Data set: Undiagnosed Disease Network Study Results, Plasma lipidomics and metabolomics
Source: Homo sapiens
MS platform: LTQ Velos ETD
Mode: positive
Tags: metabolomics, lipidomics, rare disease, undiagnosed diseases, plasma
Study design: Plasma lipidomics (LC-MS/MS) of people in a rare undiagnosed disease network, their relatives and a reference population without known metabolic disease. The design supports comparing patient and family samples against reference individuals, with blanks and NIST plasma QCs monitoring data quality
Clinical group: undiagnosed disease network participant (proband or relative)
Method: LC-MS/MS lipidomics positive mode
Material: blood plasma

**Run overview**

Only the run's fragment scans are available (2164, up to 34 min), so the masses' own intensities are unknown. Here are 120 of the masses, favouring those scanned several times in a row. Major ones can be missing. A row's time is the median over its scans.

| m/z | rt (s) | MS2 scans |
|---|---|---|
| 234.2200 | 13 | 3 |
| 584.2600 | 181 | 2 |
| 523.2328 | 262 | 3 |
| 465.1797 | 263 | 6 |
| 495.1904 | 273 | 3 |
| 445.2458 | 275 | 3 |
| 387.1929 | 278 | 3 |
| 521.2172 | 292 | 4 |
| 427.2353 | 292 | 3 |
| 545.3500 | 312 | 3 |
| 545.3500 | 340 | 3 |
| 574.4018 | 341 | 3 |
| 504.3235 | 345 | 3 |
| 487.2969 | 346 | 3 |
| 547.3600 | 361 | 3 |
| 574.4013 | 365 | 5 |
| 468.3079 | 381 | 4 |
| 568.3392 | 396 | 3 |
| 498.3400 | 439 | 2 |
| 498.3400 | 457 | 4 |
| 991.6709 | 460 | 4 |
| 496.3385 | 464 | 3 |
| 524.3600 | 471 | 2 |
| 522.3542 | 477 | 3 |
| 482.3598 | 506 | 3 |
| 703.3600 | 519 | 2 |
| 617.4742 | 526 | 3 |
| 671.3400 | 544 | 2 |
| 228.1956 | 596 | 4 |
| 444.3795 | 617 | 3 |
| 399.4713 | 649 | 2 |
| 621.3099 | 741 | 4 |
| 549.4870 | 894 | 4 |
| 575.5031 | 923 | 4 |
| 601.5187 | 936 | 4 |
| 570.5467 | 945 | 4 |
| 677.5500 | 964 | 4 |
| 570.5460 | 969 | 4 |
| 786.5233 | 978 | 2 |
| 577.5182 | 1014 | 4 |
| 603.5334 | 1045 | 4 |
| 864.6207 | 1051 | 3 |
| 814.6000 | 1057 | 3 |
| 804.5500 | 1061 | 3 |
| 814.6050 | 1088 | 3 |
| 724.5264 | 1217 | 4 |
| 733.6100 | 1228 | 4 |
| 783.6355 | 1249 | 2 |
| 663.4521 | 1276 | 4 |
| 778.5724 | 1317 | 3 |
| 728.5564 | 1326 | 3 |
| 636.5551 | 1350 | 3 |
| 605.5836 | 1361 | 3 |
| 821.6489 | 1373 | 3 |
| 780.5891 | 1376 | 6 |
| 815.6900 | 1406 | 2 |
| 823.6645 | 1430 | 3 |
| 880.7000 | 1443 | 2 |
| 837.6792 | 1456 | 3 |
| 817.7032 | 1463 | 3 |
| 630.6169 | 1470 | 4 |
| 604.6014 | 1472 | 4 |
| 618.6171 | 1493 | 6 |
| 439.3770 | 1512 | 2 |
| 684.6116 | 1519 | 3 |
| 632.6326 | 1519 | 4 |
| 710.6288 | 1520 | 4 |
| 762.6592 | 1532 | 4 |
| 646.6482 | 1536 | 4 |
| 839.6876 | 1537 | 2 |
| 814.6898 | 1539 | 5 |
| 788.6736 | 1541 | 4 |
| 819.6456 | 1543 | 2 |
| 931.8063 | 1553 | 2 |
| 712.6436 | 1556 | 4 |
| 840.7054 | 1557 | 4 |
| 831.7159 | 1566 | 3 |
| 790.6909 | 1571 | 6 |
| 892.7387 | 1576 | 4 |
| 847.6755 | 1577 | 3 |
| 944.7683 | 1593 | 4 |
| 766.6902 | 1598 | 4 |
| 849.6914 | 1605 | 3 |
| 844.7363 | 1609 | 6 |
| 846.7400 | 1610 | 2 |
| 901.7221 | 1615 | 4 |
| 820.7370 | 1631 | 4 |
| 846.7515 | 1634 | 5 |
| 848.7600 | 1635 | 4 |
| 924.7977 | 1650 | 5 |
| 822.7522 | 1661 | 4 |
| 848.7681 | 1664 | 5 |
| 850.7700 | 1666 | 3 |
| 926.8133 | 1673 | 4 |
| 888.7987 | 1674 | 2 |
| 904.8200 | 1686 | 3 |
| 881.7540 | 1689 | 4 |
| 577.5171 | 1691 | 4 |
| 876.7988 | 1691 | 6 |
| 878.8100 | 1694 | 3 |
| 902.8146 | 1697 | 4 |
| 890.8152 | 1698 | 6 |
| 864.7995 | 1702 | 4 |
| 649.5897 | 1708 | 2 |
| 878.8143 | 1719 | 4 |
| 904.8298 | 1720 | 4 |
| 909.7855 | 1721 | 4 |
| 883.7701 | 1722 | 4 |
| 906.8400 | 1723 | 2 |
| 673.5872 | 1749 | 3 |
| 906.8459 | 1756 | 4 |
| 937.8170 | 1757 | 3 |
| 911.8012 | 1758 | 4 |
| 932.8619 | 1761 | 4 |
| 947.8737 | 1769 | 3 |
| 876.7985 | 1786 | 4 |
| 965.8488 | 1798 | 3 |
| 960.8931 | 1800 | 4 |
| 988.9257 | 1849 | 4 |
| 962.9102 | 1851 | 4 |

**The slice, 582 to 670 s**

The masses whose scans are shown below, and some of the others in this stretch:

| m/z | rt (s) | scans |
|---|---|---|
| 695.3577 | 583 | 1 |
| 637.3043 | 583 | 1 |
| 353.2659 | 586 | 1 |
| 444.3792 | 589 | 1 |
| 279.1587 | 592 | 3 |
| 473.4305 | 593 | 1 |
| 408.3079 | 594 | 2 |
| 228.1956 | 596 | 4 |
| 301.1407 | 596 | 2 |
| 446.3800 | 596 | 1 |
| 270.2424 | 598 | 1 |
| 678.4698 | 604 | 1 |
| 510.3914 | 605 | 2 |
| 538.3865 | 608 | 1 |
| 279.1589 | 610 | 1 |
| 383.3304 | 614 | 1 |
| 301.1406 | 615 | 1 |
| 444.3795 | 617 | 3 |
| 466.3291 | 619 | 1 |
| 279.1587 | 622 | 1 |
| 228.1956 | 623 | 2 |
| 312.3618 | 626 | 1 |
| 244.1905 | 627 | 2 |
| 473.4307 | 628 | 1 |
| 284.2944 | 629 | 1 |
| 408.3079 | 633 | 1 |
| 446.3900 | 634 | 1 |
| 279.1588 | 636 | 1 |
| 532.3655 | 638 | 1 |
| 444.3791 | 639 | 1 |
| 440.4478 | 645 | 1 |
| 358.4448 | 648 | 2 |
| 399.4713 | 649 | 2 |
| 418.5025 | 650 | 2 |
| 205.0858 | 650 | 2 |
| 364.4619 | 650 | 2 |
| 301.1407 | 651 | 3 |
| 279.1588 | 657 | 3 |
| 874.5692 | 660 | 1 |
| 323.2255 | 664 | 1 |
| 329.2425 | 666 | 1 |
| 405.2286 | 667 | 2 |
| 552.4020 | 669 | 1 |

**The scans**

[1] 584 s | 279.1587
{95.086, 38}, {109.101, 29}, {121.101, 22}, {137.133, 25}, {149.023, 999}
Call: [M+H]+ of C16H22O4; a weak lead is Dibutyl phthalate, CCCCOC(=O)c1ccccc1C(=O)OCCCC or something close to it. Estimated probability 0.51. Likely class: Benzene and substituted derivatives.
Peak formulas, by exact mass:
- 149.023 C8H5O3+

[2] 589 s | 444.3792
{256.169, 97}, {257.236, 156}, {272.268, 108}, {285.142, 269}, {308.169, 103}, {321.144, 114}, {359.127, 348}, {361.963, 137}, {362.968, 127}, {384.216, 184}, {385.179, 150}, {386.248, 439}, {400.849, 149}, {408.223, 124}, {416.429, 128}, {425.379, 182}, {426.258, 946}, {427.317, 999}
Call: Reads as siloxane background ion. This scan alone may not settle the call. Estimated probability 0.93.

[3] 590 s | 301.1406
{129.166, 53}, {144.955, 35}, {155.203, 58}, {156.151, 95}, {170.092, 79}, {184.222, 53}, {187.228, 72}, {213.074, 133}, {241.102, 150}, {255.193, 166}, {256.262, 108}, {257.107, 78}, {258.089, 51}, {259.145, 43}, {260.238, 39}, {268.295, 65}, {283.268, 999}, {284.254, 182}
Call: Composition C16H22NaO4+; not identified further. This ion alone may not settle the call. Much of the strong signal is not assigned to this ion.

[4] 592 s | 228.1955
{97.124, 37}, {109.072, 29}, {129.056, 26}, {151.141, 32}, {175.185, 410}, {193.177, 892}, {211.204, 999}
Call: Composition C13H26NO2+; not identified further. This scan alone may not settle the call. Much of the strong signal is not assigned to this ion.

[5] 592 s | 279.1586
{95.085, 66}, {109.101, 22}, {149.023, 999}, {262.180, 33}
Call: [M+H]+ of C16H22O4; a weak lead is Dibutyl phthalate, CCCCOC(=O)c1ccccc1C(=O)OCCCC or something close to it. Estimated probability 0.52. Likely class: Benzene and substituted derivatives.
Peak formulas, by exact mass:
- 95.085 C7H11+
- 149.023 C8H5O3+

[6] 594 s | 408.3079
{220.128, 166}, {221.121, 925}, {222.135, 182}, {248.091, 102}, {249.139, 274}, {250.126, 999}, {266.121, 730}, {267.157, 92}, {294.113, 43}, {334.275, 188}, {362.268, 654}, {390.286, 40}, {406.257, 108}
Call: Tentative composition C24H42NO4+. This scan alone may not settle the call. Much of the strong signal is not assigned to this ion.

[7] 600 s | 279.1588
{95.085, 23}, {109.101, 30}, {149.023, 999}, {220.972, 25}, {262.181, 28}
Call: Ion C16H23O4+, likely [M+H]+ of C16H22O4; structure open. Estimated probability 0.95. Likely class: Benzene and substituted derivatives.
Peak formulas, by exact mass:
- 149.023 C8H5O3+

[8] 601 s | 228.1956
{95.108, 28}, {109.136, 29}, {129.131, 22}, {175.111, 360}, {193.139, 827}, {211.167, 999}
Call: Tentative composition C13H26NO2+. This scan alone may not settle the call. Much of the strong signal is not assigned to this ion.

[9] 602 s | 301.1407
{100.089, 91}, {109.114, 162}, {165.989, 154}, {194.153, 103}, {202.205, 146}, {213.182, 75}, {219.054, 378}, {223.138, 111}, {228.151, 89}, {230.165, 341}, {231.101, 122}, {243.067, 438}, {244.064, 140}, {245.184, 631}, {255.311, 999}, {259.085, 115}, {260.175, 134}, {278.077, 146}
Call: Tentative composition C16H22NaO4+. This scan alone may not settle the call. Much of the strong signal is not assigned to this ion.

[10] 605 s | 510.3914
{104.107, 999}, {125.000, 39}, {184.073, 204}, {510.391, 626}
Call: Likely the lipid LPC O-18:0 (C26H56NO6P, [M+H]+). Estimated probability 0.75.
Peak formulas, by exact mass:
- 104.107 C5H14NO+
- 184.073 C5H15NO4P+
- 510.391 precursor

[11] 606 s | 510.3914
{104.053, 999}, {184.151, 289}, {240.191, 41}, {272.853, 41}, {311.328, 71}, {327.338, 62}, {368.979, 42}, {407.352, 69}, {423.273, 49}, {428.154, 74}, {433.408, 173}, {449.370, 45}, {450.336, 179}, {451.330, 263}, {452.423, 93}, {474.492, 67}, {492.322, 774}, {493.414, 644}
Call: Tentative composition C26H57NO6P+. This scan alone may not settle the call. Much of the strong signal is not assigned to this ion.

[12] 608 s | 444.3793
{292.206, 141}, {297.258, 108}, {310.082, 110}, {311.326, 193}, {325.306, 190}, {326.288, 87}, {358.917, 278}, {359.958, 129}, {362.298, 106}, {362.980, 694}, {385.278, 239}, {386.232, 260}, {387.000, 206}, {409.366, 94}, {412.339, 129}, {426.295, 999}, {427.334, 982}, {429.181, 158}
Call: Reads as siloxane background ion. This scan alone may not settle the call. Estimated probability 0.93.

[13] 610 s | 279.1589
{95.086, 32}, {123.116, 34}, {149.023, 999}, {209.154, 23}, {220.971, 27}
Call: [M+H]+ of C16H22O4; a weak lead is Dibutyl phthalate, CCCCOC(=O)c1ccccc1C(=O)OCCCC or something close to it. Estimated probability 0.52. Likely class: Benzene and substituted derivatives.
Peak formulas, by exact mass:
- 149.023 C8H5O3+

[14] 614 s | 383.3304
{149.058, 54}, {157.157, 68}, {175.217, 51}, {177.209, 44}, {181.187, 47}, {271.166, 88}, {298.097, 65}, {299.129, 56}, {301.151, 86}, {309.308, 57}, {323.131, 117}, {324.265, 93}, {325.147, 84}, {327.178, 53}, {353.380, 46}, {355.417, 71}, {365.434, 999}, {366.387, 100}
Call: Tentative composition C27H43O+. This scan alone may not settle the call. Much of the strong signal is not assigned to this ion.

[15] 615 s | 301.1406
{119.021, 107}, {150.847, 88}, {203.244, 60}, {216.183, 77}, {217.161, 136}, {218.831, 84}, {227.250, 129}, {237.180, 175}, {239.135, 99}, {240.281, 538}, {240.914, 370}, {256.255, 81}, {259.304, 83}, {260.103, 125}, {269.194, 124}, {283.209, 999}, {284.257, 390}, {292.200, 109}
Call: Tentative composition C16H22NaO4+. This scan alone may not settle the call. Much of the strong signal is not assigned to this ion.

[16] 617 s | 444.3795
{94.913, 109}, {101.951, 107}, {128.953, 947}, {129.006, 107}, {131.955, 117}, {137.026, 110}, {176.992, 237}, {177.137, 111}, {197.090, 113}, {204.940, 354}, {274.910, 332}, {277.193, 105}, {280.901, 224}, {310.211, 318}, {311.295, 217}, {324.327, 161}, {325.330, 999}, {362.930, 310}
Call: Reads as siloxane background ion. This scan alone may not settle the call. Estimated probability 0.93.

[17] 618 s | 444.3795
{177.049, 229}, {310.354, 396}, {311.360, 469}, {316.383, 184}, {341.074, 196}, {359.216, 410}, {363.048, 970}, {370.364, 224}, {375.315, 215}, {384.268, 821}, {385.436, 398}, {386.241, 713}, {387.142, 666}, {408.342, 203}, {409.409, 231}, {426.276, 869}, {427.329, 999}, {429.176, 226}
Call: Reads as siloxane background ion. This scan alone may not settle the call. Estimated probability 0.93.

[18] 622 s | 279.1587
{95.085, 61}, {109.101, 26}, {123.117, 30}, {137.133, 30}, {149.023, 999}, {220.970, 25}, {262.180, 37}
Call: [M+H]+ of C16H22O4; a weak lead is Dibutyl phthalate, CCCCOC(=O)c1ccccc1C(=O)OCCCC or something close to it. Estimated probability 0.52. Likely class: Benzene and substituted derivatives.
Peak formulas, by exact mass:
- 95.085 C7H11+
- 149.023 C8H5O3+

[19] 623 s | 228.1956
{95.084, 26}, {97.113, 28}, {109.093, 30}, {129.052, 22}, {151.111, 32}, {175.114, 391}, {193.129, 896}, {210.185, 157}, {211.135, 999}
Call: Composition C13H26NO2+; not identified further. This scan alone may not settle the call. Much of the strong signal is not assigned to this ion.

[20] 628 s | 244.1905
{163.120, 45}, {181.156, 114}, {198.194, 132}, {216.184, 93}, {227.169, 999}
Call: Tentative composition C13H26NO3+. This scan alone may not settle the call. Much of the strong signal is not assigned to this ion.

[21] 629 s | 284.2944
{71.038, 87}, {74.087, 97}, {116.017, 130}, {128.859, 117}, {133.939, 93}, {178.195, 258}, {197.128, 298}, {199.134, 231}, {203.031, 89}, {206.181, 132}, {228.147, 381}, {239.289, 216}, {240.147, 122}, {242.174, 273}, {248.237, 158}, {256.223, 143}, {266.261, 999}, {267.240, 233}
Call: Composition C18H38NO+; not identified further.

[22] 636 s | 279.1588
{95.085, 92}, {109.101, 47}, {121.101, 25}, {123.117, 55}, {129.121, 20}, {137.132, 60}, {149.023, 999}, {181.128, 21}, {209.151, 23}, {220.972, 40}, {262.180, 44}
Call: [M+H]+ of C16H22O4; a weak lead is Dibutyl phthalate, CCCCOC(=O)c1ccccc1C(=O)OCCCC or something close to it. Estimated probability 0.51. Likely class: Benzene and substituted derivatives.
Peak formulas, by exact mass:
- 95.085 C7H11+
- 109.101 C8H13+
- 123.117 C9H15+
- 137.132 C10H17+
- 149.023 C8H5O3+

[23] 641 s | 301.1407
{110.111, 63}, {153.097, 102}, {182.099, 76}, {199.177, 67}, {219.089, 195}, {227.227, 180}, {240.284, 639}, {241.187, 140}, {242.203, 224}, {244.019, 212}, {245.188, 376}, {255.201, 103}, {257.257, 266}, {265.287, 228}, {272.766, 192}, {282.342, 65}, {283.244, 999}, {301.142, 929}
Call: Tentative composition C16H22NaO4+. This scan alone may not settle the call. Much of the strong signal is not assigned to this ion.

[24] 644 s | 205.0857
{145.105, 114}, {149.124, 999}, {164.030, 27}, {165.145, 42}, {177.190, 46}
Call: Tentative composition C12H13O3+. This scan alone may not settle the call. Much of the strong signal is not assigned to this ion.

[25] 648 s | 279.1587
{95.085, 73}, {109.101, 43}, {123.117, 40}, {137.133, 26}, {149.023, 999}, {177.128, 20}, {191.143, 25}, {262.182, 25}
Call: [M+H]+ of C16H22O4; a weak lead is Dibutyl phthalate, CCCCOC(=O)c1ccccc1C(=O)OCCCC or something close to it. Estimated probability 0.52. Likely class: Benzene and substituted derivatives.
Peak formulas, by exact mass:
- 95.085 C7H11+
- 109.101 C8H13+
- 149.023 C8H5O3+

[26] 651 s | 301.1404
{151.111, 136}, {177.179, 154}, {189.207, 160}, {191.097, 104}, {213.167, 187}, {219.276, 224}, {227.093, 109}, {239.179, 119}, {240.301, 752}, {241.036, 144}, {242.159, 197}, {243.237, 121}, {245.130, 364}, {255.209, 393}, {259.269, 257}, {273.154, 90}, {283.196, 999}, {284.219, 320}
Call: Tentative composition C16H22NaO4+. This scan alone may not settle the call. Much of the strong signal is not assigned to this ion.

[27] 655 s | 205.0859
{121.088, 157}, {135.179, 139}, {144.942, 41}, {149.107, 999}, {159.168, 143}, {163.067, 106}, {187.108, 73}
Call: Tentative composition C12H13O3+. This scan alone may not settle the call. Much of the strong signal is not assigned to this ion.

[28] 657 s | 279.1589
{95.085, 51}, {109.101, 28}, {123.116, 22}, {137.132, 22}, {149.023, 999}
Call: [M+H]+ of C16H22O4; a weak lead is Dibutyl phthalate, CCCCOC(=O)c1ccccc1C(=O)OCCCC or something close to it. Estimated probability 0.52. Likely class: Benzene and substituted derivatives.
Peak formulas, by exact mass:
- 95.085 C7H11+
- 149.023 C8H5O3+

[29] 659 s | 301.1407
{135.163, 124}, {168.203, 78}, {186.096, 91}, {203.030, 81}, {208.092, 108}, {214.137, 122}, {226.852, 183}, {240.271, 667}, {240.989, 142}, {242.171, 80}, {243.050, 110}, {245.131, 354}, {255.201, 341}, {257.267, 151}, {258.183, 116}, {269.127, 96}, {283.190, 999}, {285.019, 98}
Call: Tentative composition C16H22NaO4+. This scan alone may not settle the call. Much of the strong signal is not assigned to this ion.

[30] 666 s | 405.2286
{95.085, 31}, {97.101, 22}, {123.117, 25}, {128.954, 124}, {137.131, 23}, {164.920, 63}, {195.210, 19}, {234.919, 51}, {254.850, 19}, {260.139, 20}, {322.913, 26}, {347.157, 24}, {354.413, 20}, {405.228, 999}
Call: Small ions: 123.117 C9H15+, 97.101 C7H13+, 95.085 C7H11+.

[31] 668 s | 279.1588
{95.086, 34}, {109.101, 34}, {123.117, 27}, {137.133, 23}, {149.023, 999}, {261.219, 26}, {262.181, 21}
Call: [M+H]+ of C16H22O4; a weak lead is Dibutyl phthalate, CCCCOC(=O)c1ccccc1C(=O)OCCCC or something close to it. Estimated probability 0.51. Likely class: Benzene and substituted derivatives.
Peak formulas, by exact mass:
- 149.023 C8H5O3+

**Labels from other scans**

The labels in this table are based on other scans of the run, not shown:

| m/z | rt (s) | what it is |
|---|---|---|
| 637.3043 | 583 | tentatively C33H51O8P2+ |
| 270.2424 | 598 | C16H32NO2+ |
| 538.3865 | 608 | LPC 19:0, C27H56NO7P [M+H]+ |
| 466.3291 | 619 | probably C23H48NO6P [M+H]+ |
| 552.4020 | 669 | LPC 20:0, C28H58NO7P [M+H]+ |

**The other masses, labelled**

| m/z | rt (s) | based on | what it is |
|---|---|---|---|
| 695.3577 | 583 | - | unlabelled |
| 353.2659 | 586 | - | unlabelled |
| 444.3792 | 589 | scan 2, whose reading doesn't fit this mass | unlabelled |
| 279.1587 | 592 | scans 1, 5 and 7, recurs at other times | tentatively Dibutyl phthalate or an isomer, C16H22O4 [M+H]+, usually a lab contaminant (perhaps background, or a peak's tail) |
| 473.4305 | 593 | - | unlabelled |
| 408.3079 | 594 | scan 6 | tentatively C24H42NO4+ (the spectrum may be mixed) |
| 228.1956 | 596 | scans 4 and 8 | probably C13H26NO2+ (the spectrum may be mixed) |
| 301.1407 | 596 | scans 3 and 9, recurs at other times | probably C16H22NaO4+ (the spectrum may be mixed) (perhaps background, or a peak's tail) |
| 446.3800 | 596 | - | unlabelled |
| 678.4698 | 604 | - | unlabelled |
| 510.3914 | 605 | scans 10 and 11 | likely LPC O-18:0, C26H56NO6P [M+H]+ |
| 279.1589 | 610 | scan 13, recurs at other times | tentatively Dibutyl phthalate or an isomer, C16H22O4 [M+H]+, usually a lab contaminant (perhaps background, or a peak's tail) |
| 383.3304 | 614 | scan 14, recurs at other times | tentatively C27H43O+ (the spectrum may be mixed) (perhaps background, or a peak's tail) |
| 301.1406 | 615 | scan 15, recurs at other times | tentatively C16H22NaO4+ (the spectrum may be mixed) (perhaps background, or a peak's tail) |
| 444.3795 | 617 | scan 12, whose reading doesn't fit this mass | unlabelled |
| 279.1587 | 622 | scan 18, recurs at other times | tentatively Dibutyl phthalate or an isomer, C16H22O4 [M+H]+, usually a lab contaminant (perhaps background, or a peak's tail) |
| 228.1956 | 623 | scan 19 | probably C13H26NO2+ (the spectrum may be mixed) |
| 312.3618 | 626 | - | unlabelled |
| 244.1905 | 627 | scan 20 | tentatively C13H26NO3+ (the spectrum may be mixed) |
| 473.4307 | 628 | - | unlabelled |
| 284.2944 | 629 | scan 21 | probably C18H38NO+ |
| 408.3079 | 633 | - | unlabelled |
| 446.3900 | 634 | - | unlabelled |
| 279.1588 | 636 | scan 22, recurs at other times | tentatively Dibutyl phthalate or an isomer, C16H22O4 [M+H]+, usually a lab contaminant (perhaps background, or a peak's tail) |
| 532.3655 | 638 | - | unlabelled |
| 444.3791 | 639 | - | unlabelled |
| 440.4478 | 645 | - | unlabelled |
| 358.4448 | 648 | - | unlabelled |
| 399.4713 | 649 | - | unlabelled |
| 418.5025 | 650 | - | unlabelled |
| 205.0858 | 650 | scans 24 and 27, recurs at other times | tentatively C12H13O3+ (the spectrum may be mixed) (perhaps background, or a peak's tail) |
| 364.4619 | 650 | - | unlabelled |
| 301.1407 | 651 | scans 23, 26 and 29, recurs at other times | tentatively C16H22NaO4+ (the spectrum may be mixed) (perhaps background, or a peak's tail) |
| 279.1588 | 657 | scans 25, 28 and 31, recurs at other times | tentatively Dibutyl phthalate or an isomer, C16H22O4 [M+H]+, usually a lab contaminant (perhaps background, or a peak's tail) |
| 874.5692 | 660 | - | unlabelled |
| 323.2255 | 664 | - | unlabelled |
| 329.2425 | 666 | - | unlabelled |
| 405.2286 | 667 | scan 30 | unlabelled |